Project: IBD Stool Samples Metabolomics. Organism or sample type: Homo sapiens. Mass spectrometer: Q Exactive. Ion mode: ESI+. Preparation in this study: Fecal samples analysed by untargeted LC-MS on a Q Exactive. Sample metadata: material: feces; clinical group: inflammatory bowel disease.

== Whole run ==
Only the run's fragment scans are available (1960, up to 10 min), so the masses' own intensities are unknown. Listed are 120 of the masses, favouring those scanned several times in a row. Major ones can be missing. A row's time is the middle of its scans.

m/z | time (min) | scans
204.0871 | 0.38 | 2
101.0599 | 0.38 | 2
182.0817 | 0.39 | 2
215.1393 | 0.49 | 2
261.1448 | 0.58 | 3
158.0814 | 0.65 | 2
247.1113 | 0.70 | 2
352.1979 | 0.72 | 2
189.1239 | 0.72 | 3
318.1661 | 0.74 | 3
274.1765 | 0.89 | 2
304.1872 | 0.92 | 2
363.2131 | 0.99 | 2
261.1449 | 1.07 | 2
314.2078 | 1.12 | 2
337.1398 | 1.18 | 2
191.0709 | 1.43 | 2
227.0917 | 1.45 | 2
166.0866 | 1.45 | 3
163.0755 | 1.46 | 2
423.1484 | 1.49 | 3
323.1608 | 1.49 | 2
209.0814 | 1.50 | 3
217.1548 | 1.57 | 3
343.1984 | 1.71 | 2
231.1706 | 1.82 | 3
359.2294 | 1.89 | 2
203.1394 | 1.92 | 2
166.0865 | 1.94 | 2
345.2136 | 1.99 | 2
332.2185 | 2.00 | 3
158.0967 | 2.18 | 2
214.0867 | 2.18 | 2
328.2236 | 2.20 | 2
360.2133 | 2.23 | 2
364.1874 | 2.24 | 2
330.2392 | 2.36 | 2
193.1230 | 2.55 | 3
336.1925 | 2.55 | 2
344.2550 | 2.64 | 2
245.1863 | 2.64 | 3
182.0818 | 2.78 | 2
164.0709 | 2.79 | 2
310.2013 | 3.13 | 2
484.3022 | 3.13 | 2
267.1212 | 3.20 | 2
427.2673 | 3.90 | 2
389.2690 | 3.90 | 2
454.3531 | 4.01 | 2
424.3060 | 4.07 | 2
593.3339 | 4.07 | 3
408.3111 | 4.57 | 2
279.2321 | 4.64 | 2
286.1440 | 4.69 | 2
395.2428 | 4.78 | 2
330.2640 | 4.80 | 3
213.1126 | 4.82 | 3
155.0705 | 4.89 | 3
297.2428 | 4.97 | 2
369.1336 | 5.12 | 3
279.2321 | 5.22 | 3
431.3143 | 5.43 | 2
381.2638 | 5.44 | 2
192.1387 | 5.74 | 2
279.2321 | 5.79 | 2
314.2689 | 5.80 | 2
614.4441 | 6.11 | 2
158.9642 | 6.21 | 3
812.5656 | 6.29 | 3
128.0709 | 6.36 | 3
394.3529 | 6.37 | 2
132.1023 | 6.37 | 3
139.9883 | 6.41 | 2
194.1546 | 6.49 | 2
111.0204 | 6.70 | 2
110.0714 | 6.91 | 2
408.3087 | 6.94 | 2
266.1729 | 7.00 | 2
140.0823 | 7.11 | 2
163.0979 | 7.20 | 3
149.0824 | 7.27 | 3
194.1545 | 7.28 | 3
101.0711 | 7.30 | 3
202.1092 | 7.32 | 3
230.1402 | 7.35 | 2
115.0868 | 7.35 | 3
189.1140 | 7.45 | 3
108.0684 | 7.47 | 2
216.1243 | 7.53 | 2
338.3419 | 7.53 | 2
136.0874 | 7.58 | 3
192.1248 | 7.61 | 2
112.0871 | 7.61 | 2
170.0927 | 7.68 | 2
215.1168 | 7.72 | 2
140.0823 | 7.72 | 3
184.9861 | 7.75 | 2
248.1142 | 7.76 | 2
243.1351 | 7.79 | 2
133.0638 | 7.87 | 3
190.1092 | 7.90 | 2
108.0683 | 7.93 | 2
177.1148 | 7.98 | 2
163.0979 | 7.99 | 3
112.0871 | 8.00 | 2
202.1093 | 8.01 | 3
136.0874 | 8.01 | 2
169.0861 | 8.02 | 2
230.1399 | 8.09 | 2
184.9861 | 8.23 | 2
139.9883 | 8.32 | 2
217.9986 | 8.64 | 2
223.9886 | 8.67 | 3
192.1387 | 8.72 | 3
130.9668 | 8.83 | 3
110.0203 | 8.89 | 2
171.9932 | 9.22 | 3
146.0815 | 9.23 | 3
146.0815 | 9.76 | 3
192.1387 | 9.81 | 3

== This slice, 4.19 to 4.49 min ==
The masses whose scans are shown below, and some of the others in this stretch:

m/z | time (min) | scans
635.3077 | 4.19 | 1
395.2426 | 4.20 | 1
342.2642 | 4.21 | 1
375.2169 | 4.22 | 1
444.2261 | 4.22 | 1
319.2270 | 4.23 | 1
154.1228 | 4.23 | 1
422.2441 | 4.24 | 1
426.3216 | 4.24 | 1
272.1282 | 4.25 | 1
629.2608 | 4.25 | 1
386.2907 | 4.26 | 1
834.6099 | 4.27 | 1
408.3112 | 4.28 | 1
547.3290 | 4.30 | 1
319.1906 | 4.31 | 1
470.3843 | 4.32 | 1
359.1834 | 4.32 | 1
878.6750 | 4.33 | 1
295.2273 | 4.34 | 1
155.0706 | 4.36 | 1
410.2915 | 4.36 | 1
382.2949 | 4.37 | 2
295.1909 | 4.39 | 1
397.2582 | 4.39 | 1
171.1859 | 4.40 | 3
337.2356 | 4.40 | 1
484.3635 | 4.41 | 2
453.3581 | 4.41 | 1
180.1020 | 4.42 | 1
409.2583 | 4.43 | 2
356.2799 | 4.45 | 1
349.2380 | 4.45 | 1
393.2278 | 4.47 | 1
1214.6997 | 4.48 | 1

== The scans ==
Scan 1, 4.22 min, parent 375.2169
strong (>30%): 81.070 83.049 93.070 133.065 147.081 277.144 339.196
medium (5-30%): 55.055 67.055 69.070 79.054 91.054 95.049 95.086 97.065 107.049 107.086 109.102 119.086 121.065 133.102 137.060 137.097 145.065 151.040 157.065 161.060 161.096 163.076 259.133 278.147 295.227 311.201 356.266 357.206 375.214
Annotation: Ion formula C22H31O5+; adduct and structure open. Estimated probability 1.00.
Peak assignments: 55.055 C4H7+; 67.055 C5H7+; 69.070 C5H9+; 79.054 C6H7+; 81.070 C6H9+; 83.049 C5H7O+; 91.054 C7H7+; 93.070 C7H9+; 95.049 C6H7O+; 95.086 C7H11+; 97.065 C6H9O+; 107.049 C7H7O+; 107.086 C8H11+; 109.102 C8H13+; 119.086 C9H11+; 121.065 C8H9O+; 133.065 C9H9O+; 133.102 C10H13+; 137.060 C8H9O2+; 137.097 C9H13O+; 145.065 C10H9O+; 147.081 C10H11O+; 151.040 C8H7O3+; 157.065 C11H9O+; 161.060 C10H9O2+; 161.096 C11H13O+; 163.076 C10H11O2+; 259.133 C16H19O3+; 277.144 C16H21O4+ loss of C6H10O; 311.201 C21H27O2+ loss of CH2O2 + H2O; 339.196 C22H27O3+ loss of 2 H2O; 357.206 C22H29O4+ loss of H2O; 375.214 C22H31O5+ (precursor)

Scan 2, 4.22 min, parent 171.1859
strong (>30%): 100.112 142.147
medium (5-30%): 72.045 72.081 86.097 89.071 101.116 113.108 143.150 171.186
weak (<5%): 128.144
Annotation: Likely formula C10H22N2 ([M+H]+, ion C10H23N2+). Estimated probability 0.88.
Structure candidates for C10H22N2 [M+H]+, most likely first: N,N,N',N'-tetraethylethene-1,2-diamine, CCN(C=CN(CC)CC)CC (17%); not listed (83%)
Peak assignments: 72.081 C4H10N+ loss of C6H13N; 86.097 C5H12N+ loss of C5H11N; 100.112 C6H14N+ loss of C4H9N; 113.108 C6H13N2+ loss of C4H10; 128.144 C8H18N+ loss of C2H5N; 171.186 C10H23N2+ (precursor)

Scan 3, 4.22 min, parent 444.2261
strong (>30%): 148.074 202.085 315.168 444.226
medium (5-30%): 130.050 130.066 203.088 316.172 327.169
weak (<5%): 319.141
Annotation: Tentative composition C25H31N3NaO3+. Estimated probability 0.89.
Peak assignments: 130.050 C5H8NO3+; 130.066 C9H8N+; 148.074 C7H11NNaO+; 202.085 C10H13NNaO2+; 315.168 C16H24N2NaO3+; 327.169 C17H24N2NaO3+; 444.226 C25H31N3NaO3+ (precursor)

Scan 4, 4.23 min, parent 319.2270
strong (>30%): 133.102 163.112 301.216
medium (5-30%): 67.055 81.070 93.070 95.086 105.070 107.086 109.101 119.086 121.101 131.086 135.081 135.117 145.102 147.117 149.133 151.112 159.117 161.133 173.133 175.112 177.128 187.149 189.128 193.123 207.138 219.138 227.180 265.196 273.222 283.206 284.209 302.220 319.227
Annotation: Ion formula C20H31O3+; adduct and structure open. Estimated probability 1.00.
Peak assignments: 67.055 C5H7+; 81.070 C6H9+; 93.070 C7H9+; 95.086 C7H11+; 105.070 C8H9+; 107.086 C8H11+; 109.101 C8H13+; 119.086 C9H11+; 121.101 C9H13+; 131.086 C10H11+; 133.102 C10H13+; 135.081 C9H11O+; 135.117 C10H15+; 145.102 C11H13+; 147.117 C11H15+; 149.133 C11H17+; 151.112 C10H15O+; 159.117 C12H15+; 161.133 C12H17+; 163.112 C11H15O+; 173.133 C13H17+; 175.112 C12H15O+; 177.128 C12H17O+; 187.149 C14H19+; 189.128 C13H17O+; 193.123 C12H17O2+; 207.138 C13H19O2+; 219.138 C14H19O2+; 227.180 C17H23+ loss of C3H8O3; 265.196 C20H25+ loss of 3 H2O; 273.222 C19H29O+ loss of CH2O2; 283.206 C20H27O+ loss of 2 H2O; 301.216 C20H29O2+ loss of H2O; 319.227 C20H31O3+ (precursor)

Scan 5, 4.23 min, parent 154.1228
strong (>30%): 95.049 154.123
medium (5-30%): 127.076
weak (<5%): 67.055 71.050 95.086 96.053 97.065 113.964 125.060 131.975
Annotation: Ion formula C9H16NO+; adduct and structure open. Estimated probability 1.00.
Peak assignments: 67.055 C5H7+ loss of C4H9NO; 71.050 C4H7O+ loss of C5H9N; 95.049 C6H7O+ loss of C3H9N; 95.086 C7H11+ loss of C2H5NO; 97.065 C6H9O+ loss of C3H7N; 154.123 C9H16NO+ (precursor)

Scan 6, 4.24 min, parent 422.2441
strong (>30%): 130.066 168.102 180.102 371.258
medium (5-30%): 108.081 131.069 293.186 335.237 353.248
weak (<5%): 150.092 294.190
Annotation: Likely formula C25H31N3O3 ([M+H]+, ion C25H32N3O3+). A better scan would help confirm this. Estimated probability 0.84.
Peak assignments: 108.081 C7H10N+; 130.066 C9H8N+; 150.092 C9H12NO+; 168.102 C9H14NO2+; 180.102 C10H14NO2+; 293.186 C16H25N2O3+; 335.237 C24H31O+ loss of CHN3O2; 353.248 C22H31N3O+•

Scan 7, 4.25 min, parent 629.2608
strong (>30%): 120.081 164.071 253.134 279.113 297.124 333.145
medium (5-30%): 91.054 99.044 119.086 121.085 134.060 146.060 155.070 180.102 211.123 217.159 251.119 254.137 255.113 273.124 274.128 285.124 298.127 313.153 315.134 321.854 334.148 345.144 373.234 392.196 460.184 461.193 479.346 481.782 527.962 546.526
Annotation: Low-mass fragments fit 155.070 C8H11O3+, 120.081 C8H10N+, 119.086 C9H11+, 99.044 C5H7O2+, 91.054 C7H7+. Commonly read as 120.081 (phenylalanine immonium), though other structures fit.

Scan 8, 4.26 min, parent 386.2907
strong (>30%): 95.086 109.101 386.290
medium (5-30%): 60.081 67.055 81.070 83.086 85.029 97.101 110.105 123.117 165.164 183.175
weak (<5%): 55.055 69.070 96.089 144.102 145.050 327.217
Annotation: Likely formula C21H39NO5 ([M+H]+, ion C21H40NO5+). Estimated probability 0.84.
Peak assignments: 55.055 C4H7+; 60.081 C3H10N+; 67.055 C5H7+; 69.070 C5H9+; 81.070 C6H9+; 83.086 C6H11+; 85.029 C4H5O2+; 95.086 C7H11+; 97.101 C7H13+; 109.101 C8H13+; 123.117 C9H15+; 144.102 C7H14NO2+; 145.050 C6H9O4+; 165.164 C12H21+; 183.175 C12H23O+; 327.217 C18H31O5+ loss of C3H9N; 386.290 C21H40NO5+ (precursor)

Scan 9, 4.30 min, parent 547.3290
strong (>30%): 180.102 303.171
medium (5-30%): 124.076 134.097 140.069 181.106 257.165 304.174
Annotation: Tentative composition C32H43N4O4+. Estimated probability 0.58.
Peak assignments: 124.076 C7H10NO+; 134.097 C9H12N+; 180.102 C10H14NO2+; 257.165 C16H21N2O+; 303.171 C17H23N2O3+

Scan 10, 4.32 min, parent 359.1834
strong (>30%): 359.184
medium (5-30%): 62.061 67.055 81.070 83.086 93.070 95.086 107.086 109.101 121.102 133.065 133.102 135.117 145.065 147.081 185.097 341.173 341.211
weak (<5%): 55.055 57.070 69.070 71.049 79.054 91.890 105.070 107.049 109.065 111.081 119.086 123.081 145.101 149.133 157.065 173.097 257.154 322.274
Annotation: Tentative composition C19H28NaO5+. Estimated probability 0.80.
Peak assignments: 55.055 C4H7+; 57.070 C4H9+; 67.055 C5H7+; 69.070 C5H9+; 71.049 C4H7O+; 79.054 C6H7+; 81.070 C6H9+; 83.086 C6H11+; 93.070 C7H9+; 95.086 C7H11+; 105.070 C8H9+; 107.049 C7H7O+; 107.086 C8H11+; 109.065 C7H9O+; 109.101 C8H13+; 111.081 C7H11O+; 119.086 C9H11+; 121.102 C9H13+; 123.081 C8H11O+; 133.065 C9H9O+; 133.102 C10H13+; 135.117 C10H15+; 145.065 C10H9O+; 145.101 C11H13+; 147.081 C10H11O+; 149.133 C11H17+; 157.065 C11H9O+; 173.097 C12H13O+; 185.097 C13H13O+; 257.154 C17H21O2+; 341.173 C19H26NaO4+ loss of H2O; 359.184 C19H28NaO5+ (precursor)

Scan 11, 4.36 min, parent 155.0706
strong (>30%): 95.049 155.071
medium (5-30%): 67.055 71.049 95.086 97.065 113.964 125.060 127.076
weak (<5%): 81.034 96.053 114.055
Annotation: Ion formula C8H11O3+; adduct and structure open. Estimated probability 1.00.
Peak assignments: 67.055 C5H7+ loss of C3H4O3; 71.049 C4H7O+ loss of C4H4O2; 81.034 C5H5O+ loss of C3H6O2; 95.049 C6H7O+ loss of C2H4O2; 97.065 C6H9O+ loss of C2H2O2; 125.060 C7H9O2+ loss of CH2O; 127.076 C7H11O2+ loss of CO; 155.071 C8H11O3+ (precursor)

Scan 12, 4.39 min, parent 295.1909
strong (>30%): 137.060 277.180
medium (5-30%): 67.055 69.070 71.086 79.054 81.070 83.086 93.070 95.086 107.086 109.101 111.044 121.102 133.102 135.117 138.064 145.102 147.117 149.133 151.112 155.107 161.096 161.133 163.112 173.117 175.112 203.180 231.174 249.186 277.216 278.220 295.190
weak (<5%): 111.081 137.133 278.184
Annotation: Ion formula C17H27O4+; adduct and structure open. Estimated probability 0.99.
Peak assignments: 67.055 C5H7+; 69.070 C5H9+; 71.086 C5H11+; 79.054 C6H7+; 81.070 C6H9+; 83.086 C6H11+; 93.070 C7H9+; 95.086 C7H11+; 107.086 C8H11+; 109.101 C8H13+; 111.044 C6H7O2+; 111.081 C7H11O+; 121.102 C9H13+; 133.102 C10H13+; 135.117 C10H15+; 137.060 C8H9O2+; 137.133 C10H17+; 145.102 C11H13+; 147.117 C11H15+; 149.133 C11H17+; 151.112 C10H15O+; 155.107 C9H15O2+; 161.096 C11H13O+; 161.133 C12H17+; 163.112 C11H15O+; 173.117 C9H17O3+; 175.112 C12H15O+; 203.180 C15H23+ loss of C2H4O4; 231.174 C16H23O+ loss of CH2O2 + H2O; 249.186 C16H25O2+ loss of CH2O2; 277.180 C17H25O3+ loss of H2O; 295.190 C17H27O4+ (precursor)

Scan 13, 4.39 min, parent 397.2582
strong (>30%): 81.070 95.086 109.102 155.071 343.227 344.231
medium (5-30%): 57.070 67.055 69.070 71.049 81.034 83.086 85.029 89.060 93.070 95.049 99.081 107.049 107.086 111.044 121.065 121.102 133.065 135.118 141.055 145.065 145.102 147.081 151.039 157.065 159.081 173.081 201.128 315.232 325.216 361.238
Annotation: Likely formula C22H36O6 ([M+H]+, ion C22H37O6+). Estimated probability 0.97.
Peak assignments: 57.070 C4H9+; 67.055 C5H7+; 69.070 C5H9+; 71.049 C4H7O+; 81.034 C5H5O+; 81.070 C6H9+; 83.086 C6H11+; 85.029 C4H5O2+; 93.070 C7H9+; 95.049 C6H7O+; 95.086 C7H11+; 99.081 C6H11O+; 107.049 C7H7O+; 107.086 C8H11+; 109.102 C8H13+; 111.044 C6H7O2+; 121.065 C8H9O+; 121.102 C9H13+; 133.065 C9H9O+; 135.118 C10H15+; 141.055 C7H9O3+; 145.065 C10H9O+; 145.102 C11H13+; 147.081 C10H11O+; 151.039 C8H7O3+; 155.071 C8H11O3+; 157.065 C11H9O+; 159.081 C11H11O+; 173.081 C8H13O4+; 201.128 C14H17O+; 315.232 C21H31O2+; 325.216 C22H29O2+; 343.227 C22H31O3+ loss of 3 H2O; 361.238 C22H33O4+ loss of 2 H2O

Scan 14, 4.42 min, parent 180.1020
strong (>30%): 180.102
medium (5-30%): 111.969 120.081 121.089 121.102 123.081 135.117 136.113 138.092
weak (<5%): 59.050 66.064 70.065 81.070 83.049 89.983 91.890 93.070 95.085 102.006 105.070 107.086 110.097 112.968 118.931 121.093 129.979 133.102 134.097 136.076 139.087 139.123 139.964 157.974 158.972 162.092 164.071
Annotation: Ion formula C10H14NO2+; adduct and structure open. Estimated probability 1.00.
Peak assignments: 59.050 C3H7O+; 70.065 C4H8N+; 81.070 C6H9+ loss of C4H5NO2; 83.049 C5H7O+ loss of C5H7NO; 93.070 C7H9+ loss of C3H5NO2; 95.085 C7H11+ loss of C3H3NO2; 105.070 C8H9+ loss of C2H5NO2; 107.086 C8H11+ loss of C2H3NO2; 110.097 C7H12N+ loss of C3H2O2; 120.081 C8H10N+ loss of C2H4O2; 121.089 C8H11N+•; 121.102 C9H13+ loss of CHNO2; 123.081 C8H11O+ loss of C2H3NO; 134.097 C9H12N+ loss of CH2O2; 136.076 C8H10NO+ loss of C2H4O; 136.113 C9H14N+ loss of CO2; 138.092 C8H12NO+ loss of C2H2O; 162.092 C10H12NO+ loss of H2O; 164.071 C9H10NO2+ loss of CH4; 180.102 C10H14NO2+ (precursor)

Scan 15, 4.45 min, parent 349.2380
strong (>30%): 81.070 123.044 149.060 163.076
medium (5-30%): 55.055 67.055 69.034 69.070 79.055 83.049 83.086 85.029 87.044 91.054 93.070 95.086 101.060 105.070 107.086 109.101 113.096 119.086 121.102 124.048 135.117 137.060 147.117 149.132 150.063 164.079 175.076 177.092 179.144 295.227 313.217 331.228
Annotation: Ion formula C21H33O4+; adduct and structure open. Estimated probability 0.99.
Peak assignments: 55.055 C4H7+; 67.055 C5H7+; 69.034 C4H5O+; 69.070 C5H9+; 79.055 C6H7+; 81.070 C6H9+; 83.049 C5H7O+; 83.086 C6H11+; 85.029 C4H5O2+; 87.044 C4H7O2+; 91.054 C7H7+; 93.070 C7H9+; 95.086 C7H11+; 101.060 C5H9O2+; 105.070 C8H9+; 107.086 C8H11+; 109.101 C8H13+; 113.096 C7H13O+; 119.086 C9H11+; 121.102 C9H13+; 123.044 C7H7O2+; 135.117 C10H15+; 137.060 C8H9O2+; 147.117 C11H15+; 149.060 C9H9O2+; 149.132 C11H17+; 163.076 C10H11O2+; 175.076 C11H11O2+; 177.092 C11H13O2+; 179.144 C12H19O+; 295.227 C18H31O3+ loss of C3H2O; 313.217 C21H29O2+ loss of 2 H2O; 331.228 C21H31O3+ loss of H2O

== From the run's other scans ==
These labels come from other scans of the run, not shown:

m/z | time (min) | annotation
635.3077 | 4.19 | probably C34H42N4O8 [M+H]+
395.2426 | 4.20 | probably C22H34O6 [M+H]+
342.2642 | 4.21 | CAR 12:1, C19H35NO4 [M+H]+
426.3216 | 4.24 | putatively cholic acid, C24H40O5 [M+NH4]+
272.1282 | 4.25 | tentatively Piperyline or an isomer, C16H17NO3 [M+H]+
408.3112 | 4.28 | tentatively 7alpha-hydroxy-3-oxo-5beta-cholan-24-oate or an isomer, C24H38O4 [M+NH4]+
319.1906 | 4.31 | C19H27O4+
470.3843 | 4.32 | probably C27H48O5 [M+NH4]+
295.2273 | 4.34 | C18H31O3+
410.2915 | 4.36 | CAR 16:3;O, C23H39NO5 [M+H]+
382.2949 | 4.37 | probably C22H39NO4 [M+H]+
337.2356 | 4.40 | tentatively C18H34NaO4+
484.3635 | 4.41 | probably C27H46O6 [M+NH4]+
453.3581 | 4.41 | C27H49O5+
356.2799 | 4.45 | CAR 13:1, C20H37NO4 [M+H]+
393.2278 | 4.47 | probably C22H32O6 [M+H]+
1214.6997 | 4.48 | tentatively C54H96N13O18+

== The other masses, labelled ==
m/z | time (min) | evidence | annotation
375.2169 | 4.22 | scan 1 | C22H31O5+
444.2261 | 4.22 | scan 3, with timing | probably [M+Na]+ of the molecule that gives 422.2441 (C25H31N3O3)
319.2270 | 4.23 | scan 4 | C20H31O3+
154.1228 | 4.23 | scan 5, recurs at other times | C9H16NO+ (perhaps background, or a peak's tail)
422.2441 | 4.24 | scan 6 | probably C25H31N3O3 [M+H]+
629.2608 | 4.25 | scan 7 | no label
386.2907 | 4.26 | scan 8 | probably C21H39NO5 [M+H]+
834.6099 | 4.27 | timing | probably [2M+NH4]+ of the molecule that gives 426.3216 (putatively cholic acid)
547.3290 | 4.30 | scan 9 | tentatively C32H43N4O4+
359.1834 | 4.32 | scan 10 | tentatively C19H28NaO5+
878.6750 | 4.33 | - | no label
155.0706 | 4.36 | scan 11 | C8H11O3+
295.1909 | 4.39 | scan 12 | C17H27O4+
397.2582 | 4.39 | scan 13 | probably C22H36O6 [M+H]+
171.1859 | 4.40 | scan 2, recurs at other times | probably C10H22N2 [M+H]+ (perhaps background, or a peak's tail)
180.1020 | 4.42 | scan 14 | C10H14NO2+
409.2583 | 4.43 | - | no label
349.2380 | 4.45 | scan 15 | C21H33O4+

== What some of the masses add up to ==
- At 4.24 min, 2 masses probably come from one molecule, C25H31N3O3: 422.2441 [M+H]+ and 444.2261 [M+Na]+.
- At 4.24 min, 2 masses probably come from one molecule, putatively cholic acid (C24H40O5): 426.3216 [M+NH4]+ and 834.6099 [2M+NH4]+.